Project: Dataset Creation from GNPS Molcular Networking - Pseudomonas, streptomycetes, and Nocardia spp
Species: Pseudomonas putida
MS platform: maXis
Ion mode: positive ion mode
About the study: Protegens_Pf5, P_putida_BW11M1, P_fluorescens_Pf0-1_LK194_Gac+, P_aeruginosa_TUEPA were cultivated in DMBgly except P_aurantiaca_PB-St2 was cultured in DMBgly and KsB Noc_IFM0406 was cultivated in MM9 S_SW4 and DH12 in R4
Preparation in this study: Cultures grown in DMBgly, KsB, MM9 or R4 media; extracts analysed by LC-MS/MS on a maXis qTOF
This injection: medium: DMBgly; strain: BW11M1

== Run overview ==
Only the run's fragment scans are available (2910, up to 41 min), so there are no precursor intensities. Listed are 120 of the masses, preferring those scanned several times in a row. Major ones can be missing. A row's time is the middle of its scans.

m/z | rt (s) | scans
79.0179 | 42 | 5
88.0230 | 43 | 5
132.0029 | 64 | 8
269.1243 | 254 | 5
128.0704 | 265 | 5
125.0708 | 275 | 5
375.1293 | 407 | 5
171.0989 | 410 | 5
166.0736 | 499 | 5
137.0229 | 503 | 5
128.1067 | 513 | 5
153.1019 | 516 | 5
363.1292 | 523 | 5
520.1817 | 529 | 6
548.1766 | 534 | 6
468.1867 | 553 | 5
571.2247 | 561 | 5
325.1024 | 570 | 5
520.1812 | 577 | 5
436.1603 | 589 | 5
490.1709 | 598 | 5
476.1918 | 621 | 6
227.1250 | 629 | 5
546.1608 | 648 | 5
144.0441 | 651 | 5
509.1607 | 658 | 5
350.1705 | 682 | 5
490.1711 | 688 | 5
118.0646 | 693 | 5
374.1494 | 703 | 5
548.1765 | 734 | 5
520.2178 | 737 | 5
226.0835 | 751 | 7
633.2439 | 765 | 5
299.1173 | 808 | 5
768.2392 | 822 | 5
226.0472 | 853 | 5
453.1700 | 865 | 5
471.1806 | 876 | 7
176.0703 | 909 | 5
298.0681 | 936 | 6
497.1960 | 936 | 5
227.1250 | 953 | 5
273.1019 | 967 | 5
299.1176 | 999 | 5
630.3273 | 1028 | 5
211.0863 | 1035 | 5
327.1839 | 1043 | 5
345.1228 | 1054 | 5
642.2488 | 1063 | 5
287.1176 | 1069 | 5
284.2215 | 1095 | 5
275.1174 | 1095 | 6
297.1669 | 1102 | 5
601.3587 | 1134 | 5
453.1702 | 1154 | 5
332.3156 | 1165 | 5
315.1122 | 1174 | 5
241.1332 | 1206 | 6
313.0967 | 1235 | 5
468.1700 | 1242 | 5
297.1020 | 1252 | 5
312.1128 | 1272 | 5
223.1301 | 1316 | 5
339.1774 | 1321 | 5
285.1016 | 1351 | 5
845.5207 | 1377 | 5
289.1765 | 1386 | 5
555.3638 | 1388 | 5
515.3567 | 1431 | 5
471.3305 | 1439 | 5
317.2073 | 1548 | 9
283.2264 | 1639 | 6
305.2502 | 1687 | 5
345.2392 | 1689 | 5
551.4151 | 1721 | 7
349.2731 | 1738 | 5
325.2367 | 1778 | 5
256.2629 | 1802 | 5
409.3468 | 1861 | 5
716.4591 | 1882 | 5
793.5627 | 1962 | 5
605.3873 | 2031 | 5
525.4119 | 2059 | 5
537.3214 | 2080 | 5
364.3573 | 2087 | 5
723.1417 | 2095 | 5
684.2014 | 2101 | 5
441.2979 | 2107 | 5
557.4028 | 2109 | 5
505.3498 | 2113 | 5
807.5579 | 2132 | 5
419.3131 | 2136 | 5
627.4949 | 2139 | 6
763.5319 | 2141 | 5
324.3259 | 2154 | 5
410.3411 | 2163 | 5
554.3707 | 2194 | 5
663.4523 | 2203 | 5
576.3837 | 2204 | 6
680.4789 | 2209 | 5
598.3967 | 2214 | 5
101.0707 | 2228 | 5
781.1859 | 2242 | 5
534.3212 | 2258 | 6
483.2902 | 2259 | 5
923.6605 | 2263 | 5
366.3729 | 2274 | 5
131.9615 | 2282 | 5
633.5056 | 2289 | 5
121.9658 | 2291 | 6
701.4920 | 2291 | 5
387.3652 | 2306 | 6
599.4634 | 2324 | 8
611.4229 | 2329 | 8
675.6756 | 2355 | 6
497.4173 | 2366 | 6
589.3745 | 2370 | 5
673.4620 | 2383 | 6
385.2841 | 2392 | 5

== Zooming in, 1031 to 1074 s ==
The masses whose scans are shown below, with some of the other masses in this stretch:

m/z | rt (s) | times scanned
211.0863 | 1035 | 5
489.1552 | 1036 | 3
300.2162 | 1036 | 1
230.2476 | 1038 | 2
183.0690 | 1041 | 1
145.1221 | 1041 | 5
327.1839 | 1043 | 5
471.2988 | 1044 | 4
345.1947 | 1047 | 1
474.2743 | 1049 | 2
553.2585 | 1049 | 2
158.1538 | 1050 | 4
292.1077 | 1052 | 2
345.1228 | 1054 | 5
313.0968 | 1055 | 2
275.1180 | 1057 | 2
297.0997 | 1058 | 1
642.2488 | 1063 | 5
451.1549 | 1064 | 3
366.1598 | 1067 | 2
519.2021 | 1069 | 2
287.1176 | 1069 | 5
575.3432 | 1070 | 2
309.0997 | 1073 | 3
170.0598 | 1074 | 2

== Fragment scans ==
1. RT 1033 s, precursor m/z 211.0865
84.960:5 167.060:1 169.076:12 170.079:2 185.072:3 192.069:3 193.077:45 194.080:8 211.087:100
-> Likely formula C13H10N2O ([M+H]+, ion C13H11N2O+). (p = 0.94).
Assigned peaks: 169.076 C11H9N2+ (loss of C2H2O); 193.077 C13H9N2+ (loss of H2O); 211.087 C13H11N2O+ (precursor)

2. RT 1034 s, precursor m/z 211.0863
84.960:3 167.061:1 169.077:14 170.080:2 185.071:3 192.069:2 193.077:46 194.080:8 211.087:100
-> Ion formula C13H11N2O+; adduct and structure open. (p = 1.00).
Assigned peaks: 169.077 C11H9N2+ (loss of C2H2O); 185.071 C11H9N2O+ (loss of C2H2); 193.077 C13H9N2+ (loss of H2O); 211.087 C13H11N2O+ (precursor)

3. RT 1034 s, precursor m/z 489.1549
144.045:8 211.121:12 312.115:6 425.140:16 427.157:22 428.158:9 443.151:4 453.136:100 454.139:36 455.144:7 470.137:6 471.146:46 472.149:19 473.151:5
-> Neutral losses: H2O to 471.146, 2 H2O to 453.136, CH2O2 + H2O to 425.140.

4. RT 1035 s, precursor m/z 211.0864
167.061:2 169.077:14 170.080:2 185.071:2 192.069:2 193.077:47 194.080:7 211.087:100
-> Ion formula C13H11N2O+; adduct and structure open. (p = 1.00).
Assigned peaks: 169.077 C11H9N2+ (loss of C2H2O); 185.071 C11H9N2O+ (loss of C2H2); 193.077 C13H9N2+ (loss of H2O); 211.087 C13H11N2O+ (precursor)

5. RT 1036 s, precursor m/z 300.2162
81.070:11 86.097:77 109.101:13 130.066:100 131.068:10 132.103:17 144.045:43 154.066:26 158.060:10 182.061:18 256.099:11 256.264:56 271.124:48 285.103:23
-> Best ion formula, uncertain: C16H30NO4+.

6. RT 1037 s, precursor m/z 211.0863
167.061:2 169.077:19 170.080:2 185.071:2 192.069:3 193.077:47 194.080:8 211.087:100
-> Ion formula C13H11N2O+; adduct and structure open. (p = 1.00).
Assigned peaks: 167.061 C11H7N2+ (loss of C2H4O); 169.077 C11H9N2+ (loss of C2H2O); 185.071 C11H9N2O+ (loss of C2H2); 193.077 C13H9N2+ (loss of H2O); 211.087 C13H11N2O+ (precursor)

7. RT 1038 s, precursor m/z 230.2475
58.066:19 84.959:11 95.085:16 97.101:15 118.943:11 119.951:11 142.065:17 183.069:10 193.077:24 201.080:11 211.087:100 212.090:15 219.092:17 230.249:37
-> Likely formula C14H28O ([M+NH4]+, ion C14H32NO+). Much of the strong signal is not assigned to this ion.

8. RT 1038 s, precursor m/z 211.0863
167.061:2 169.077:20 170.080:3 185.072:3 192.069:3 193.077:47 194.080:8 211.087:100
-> Ion formula C13H11N2O+; adduct and structure open. (p = 1.00).
Assigned peaks: 167.061 C11H7N2+ (loss of C2H4O); 169.077 C11H9N2+ (loss of C2H2O); 185.072 C11H9N2O+ (loss of C2H2); 193.077 C13H9N2+ (loss of H2O); 211.087 C13H11N2O+ (precursor)

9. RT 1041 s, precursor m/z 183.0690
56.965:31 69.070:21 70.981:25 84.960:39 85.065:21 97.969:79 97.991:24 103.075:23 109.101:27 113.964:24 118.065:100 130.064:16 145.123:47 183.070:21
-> By mass alone: 118.065 C8H8N+, 109.101 C8H13+, 69.070 C5H9+.

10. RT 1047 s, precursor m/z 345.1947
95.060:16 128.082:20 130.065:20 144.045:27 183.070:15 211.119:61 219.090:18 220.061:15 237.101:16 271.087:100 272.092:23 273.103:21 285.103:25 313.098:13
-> By mass alone: 130.065 C9H8N+, 128.082 C5H10N3O+, 95.060 C5H7N2+. Possible markers: 130.065 (indole methylene).

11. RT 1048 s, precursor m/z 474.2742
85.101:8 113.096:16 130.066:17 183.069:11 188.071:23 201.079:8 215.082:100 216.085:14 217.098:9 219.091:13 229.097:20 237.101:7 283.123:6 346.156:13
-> By mass alone: 130.066 C9H8N+, 113.096 C7H13O+, 85.101 C6H13+. Possible markers: 130.066 (indole methylene).

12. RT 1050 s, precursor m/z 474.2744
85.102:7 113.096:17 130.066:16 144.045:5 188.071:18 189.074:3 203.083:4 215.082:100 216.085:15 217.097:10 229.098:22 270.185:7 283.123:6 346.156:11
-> By mass alone: 130.066 C9H8N+, 113.096 C7H13O+, 85.102 C6H13+. Possible markers: 130.066 (indole methylene). Formula candidates: C29H36N3O3+, score 0.45.

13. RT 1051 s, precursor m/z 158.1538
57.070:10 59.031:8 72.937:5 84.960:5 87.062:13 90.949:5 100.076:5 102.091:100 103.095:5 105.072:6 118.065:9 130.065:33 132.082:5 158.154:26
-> Best ion formula, uncertain: C9H20NO+. (p = 0.89).
Assigned peaks: 57.070 C4H9+; 100.076 C5H10NO+ (loss of C4H10); 102.091 C5H12NO+ (loss of C4H8); 158.154 C9H20NO+ (precursor)

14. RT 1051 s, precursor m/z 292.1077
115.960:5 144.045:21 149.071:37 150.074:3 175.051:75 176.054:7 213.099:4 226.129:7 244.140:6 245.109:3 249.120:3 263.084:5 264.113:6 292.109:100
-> Likely formula C17H13N3O2 ([M+H]+, ion C17H14N3O2+). (p = 0.96).
Assigned peaks: 144.045 C9H6NO+; 149.071 C8H9N2O+; 175.051 C9H7N2O2+; 264.113 C16H14N3O+ (loss of CO); 292.109 C17H14N3O2+ (precursor)

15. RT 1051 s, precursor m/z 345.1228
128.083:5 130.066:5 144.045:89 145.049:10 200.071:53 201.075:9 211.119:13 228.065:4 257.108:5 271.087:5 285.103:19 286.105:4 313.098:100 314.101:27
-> Likely formula C21H16N2O3 ([M+H]+, ion C21H17N2O3+). (p = 0.95). Class: Indoles and derivatives.
Assigned peaks: 130.066 C9H8N+; 144.045 C9H6NO+; 200.071 C12H10NO2+; 257.108 C18H13N2+ (loss of C3H4O3); 271.087 C18H11N2O+ (loss of C3H6O2); 285.103 C19H13N2O+ (loss of C2H4O2); 313.098 C20H13N2O2+ (loss of CH4O)

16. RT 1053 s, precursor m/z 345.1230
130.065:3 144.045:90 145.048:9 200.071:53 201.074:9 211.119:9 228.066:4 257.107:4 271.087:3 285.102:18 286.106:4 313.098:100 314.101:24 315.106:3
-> Likely formula C21H16N2O3 ([M+H]+, ion C21H17N2O3+). (p = 0.95). Class: Indoles and derivatives.
Assigned peaks: 144.045 C9H6NO+; 200.071 C12H10NO2+; 285.102 C19H13N2O+ (loss of C2H4O2); 313.098 C20H13N2O2+ (loss of CH4O)

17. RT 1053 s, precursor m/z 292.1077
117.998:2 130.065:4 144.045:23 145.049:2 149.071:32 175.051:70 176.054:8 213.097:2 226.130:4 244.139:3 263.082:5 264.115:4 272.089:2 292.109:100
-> Likely formula C17H13N3O2 ([M+H]+, ion C17H14N3O2+). (p = 0.97).
Assigned peaks: 130.065 C9H8N+; 144.045 C9H6NO+; 149.071 C8H9N2O+; 175.051 C9H7N2O2+; 263.082 C16H11N2O2+ (loss of CH3N); 264.115 C16H14N3O+ (loss of CO); 292.109 C17H14N3O2+ (precursor)

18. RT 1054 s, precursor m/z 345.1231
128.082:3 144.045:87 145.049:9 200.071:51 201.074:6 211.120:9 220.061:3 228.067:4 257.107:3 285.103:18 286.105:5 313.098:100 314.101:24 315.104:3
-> Likely formula C21H16N2O3 ([M+H]+, ion C21H17N2O3+). (p = 0.95). Class: Indoles and derivatives.
Assigned peaks: 144.045 C9H6NO+; 200.071 C12H10NO2+; 285.103 C19H13N2O+ (loss of C2H4O2); 313.098 C20H13N2O2+ (loss of CH4O)

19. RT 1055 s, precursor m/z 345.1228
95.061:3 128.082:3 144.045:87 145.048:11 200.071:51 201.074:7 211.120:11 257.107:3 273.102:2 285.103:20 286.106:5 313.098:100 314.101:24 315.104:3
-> Likely formula C21H16N2O3 ([M+H]+, ion C21H17N2O3+). (p = 0.95). Class: Indoles and derivatives.
Assigned peaks: 144.045 C9H6NO+; 200.071 C12H10NO2+; 285.103 C19H13N2O+ (loss of C2H4O2); 313.098 C20H13N2O2+ (loss of CH4O)

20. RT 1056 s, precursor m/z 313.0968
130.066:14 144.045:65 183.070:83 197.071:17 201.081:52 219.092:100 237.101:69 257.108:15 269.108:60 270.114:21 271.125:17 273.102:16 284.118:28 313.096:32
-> Reads as metal adduct ion. (p = 0.54)

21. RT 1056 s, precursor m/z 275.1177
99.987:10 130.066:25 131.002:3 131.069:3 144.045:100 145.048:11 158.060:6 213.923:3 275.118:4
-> Likely formula C18H14N2O ([M+H]+, ion C18H15N2O+). (p = 0.70).
Chance of each structure for C18H14N2O [M+H]+: 1,2-bis(1H-indol-3-yl)ethanone, O=C(Cc1c[nH]c2ccccc12)c1c[nH]c2ccccc12 (0.22); none of these (0.78)
Assigned peaks: 130.066 C9H8N+; 144.045 C9H6NO+; 158.060 C10H8NO+; 275.118 C18H15N2O+ (precursor)

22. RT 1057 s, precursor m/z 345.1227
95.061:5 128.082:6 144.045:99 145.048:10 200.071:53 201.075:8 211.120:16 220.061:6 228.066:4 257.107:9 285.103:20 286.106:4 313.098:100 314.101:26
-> Likely formula C21H16N2O3 ([M+H]+, ion C21H17N2O3+). (p = 0.95).
Assigned peaks: 95.061 C5H7N2+; 144.045 C9H6NO+; 200.071 C12H10NO2+; 257.107 C18H13N2+ (loss of C3H4O3); 285.103 C19H13N2O+ (loss of C2H4O2); 313.098 C20H13N2O2+ (loss of CH4O)

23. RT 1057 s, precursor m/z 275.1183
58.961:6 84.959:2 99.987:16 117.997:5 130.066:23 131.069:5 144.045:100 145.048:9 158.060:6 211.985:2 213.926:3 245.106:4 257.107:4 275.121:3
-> By mass alone: 130.066 C9H8N+. Possible markers: 130.066 (indole methylene). Formula candidates: C18H15N2O+, score 0.30.

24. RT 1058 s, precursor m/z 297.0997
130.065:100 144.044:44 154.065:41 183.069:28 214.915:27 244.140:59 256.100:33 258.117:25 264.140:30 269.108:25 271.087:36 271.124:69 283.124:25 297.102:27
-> Appears at about the same time as scan 21, and together they fit one molecule, C18H14N2O, as [M+H]+ there and [M+Na]+ here. So this ion is probably C18H14N2NaO+.

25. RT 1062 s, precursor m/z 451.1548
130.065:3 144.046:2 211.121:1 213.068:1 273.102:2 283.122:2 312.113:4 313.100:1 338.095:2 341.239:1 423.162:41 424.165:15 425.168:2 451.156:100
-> Neutral losses: CO to 423.162. By mass alone: 130.065 C9H8N+.

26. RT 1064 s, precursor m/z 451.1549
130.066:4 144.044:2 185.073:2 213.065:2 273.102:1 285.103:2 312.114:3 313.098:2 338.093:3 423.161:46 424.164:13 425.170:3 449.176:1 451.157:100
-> Neutral losses: CO to 423.161. By mass alone: 130.066 C9H8N+.

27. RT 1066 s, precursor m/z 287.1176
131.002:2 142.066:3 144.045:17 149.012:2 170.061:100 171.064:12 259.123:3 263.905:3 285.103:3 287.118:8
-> Ion formula C19H15N2O+; adduct and structure open. (p = 0.99).
Assigned peaks: 144.045 C9H6NO+; 170.061 C11H8NO+; 287.118 C19H15N2O+ (precursor)

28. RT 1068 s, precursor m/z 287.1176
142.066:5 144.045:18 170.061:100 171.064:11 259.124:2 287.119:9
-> Ion formula C19H15N2O+; adduct and structure open. (p = 0.99).
Assigned peaks: 142.066 C10H8N+; 144.045 C9H6NO+; 170.061 C11H8NO+; 287.119 C19H15N2O+ (precursor)

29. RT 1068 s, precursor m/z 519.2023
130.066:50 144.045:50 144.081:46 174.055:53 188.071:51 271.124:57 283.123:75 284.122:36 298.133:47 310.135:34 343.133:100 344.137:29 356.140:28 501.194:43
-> Likely formula C31H26N4O4 ([M+H]+, ion C31H27N4O4+). (p = 0.76).
Assigned peaks: 130.066 C9H8N+; 144.045 C9H6NO+; 144.081 C10H10N+; 174.055 C10H8NO2+; 188.071 C11H10NO2+; 271.124 C19H15N2+; 283.123 C20H15N2+; 298.133 C20H16N3+; 310.135 C21H16N3+; 343.133 C23H19O3+; 356.140 C22H18N3O2+; 501.194 C31H25N4O3+ (loss of H2O)

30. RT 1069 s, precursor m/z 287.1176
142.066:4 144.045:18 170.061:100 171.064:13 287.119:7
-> Ion formula C19H15N2O+; adduct and structure open. (p = 0.99).
Assigned peaks: 144.045 C9H6NO+; 170.061 C11H8NO+; 287.119 C19H15N2O+ (precursor)

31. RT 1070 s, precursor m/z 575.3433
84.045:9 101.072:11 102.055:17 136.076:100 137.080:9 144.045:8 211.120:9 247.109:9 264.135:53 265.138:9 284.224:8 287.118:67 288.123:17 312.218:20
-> By mass alone: 136.076 C8H10NO+, 102.055 C4H8NO2+, 84.045 C4H6NO+. Possible markers: 136.076 (tyrosine immonium).

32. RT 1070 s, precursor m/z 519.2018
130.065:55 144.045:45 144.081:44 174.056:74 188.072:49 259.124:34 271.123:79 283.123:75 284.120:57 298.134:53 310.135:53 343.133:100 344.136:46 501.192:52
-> Likely formula C31H26N4O4 ([M+H]+, ion C31H27N4O4+). (p = 0.76).
Assigned peaks: 130.065 C9H8N+; 144.045 C9H6NO+; 144.081 C10H10N+; 174.056 C10H8NO2+; 188.072 C11H10NO2+; 259.124 C18H15N2+; 271.123 C19H15N2+; 283.123 C20H15N2+; 284.120 C21H16O+•; 298.134 C20H16N3+; 310.135 C21H16N3+; 343.133 C23H19O3+; 501.192 C31H25N4O3+ (loss of H2O)

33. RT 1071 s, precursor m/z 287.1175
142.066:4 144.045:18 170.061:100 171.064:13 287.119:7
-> Ion formula C19H15N2O+; adduct and structure open. (p = 0.99).
Assigned peaks: 144.045 C9H6NO+; 170.061 C11H8NO+; 287.119 C19H15N2O+ (precursor)

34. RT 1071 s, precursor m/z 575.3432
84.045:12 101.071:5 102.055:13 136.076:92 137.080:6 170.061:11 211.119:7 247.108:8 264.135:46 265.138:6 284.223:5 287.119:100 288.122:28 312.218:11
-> By mass alone: 136.076 C8H10NO+, 102.055 C4H8NO2+, 84.045 C4H6NO+. Possible markers: 136.076 (tyrosine immonium). Formula candidates: C30H47N4O7+, score 0.09.

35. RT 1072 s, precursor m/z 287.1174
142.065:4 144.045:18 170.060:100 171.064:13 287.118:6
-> Ion formula C19H15N2O+; adduct and structure open. (p = 0.99).
Assigned peaks: 142.065 C10H8N+; 144.045 C9H6NO+; 170.060 C11H8NO+; 287.118 C19H15N2O+ (precursor)

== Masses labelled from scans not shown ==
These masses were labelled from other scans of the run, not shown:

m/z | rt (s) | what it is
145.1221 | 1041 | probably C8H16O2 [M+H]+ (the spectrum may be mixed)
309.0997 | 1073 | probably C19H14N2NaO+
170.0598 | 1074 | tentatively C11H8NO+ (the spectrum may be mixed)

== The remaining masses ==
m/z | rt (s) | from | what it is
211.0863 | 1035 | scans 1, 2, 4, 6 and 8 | probably C13H10N2O [M+H]+
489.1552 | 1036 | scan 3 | unknown
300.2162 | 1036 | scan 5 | tentatively C16H30NO4+
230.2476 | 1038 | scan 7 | probably C14H28O [M+NH4]+ (the spectrum may be mixed)
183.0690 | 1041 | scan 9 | unknown
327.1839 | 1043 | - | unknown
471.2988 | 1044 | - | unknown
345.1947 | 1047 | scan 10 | unknown
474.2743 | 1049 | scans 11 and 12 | unknown
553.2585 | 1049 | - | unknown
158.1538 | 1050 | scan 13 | tentatively C9H20NO+
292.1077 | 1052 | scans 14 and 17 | probably C17H13N3O2 [M+H]+
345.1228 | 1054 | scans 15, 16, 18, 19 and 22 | probably C21H16N2O3 [M+H]+
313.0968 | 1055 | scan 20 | probably a metal adduct ion
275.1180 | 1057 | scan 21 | probably C18H14N2O [M+H]+
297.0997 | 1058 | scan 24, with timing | probably [M+Na]+ of the molecule that gives 275.1180 (C18H14N2O)
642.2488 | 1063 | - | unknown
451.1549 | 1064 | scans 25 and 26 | unknown
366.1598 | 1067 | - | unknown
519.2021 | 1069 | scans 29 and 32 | probably C31H26N4O4 [M+H]+
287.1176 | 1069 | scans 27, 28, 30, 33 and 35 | C19H15N2O+
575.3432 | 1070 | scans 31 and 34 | unknown

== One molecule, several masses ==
- At 1057 s, 2 masses probably come from one molecule, C18H14N2O: 275.1180 [M+H]+ and 297.0997 [M+Na]+.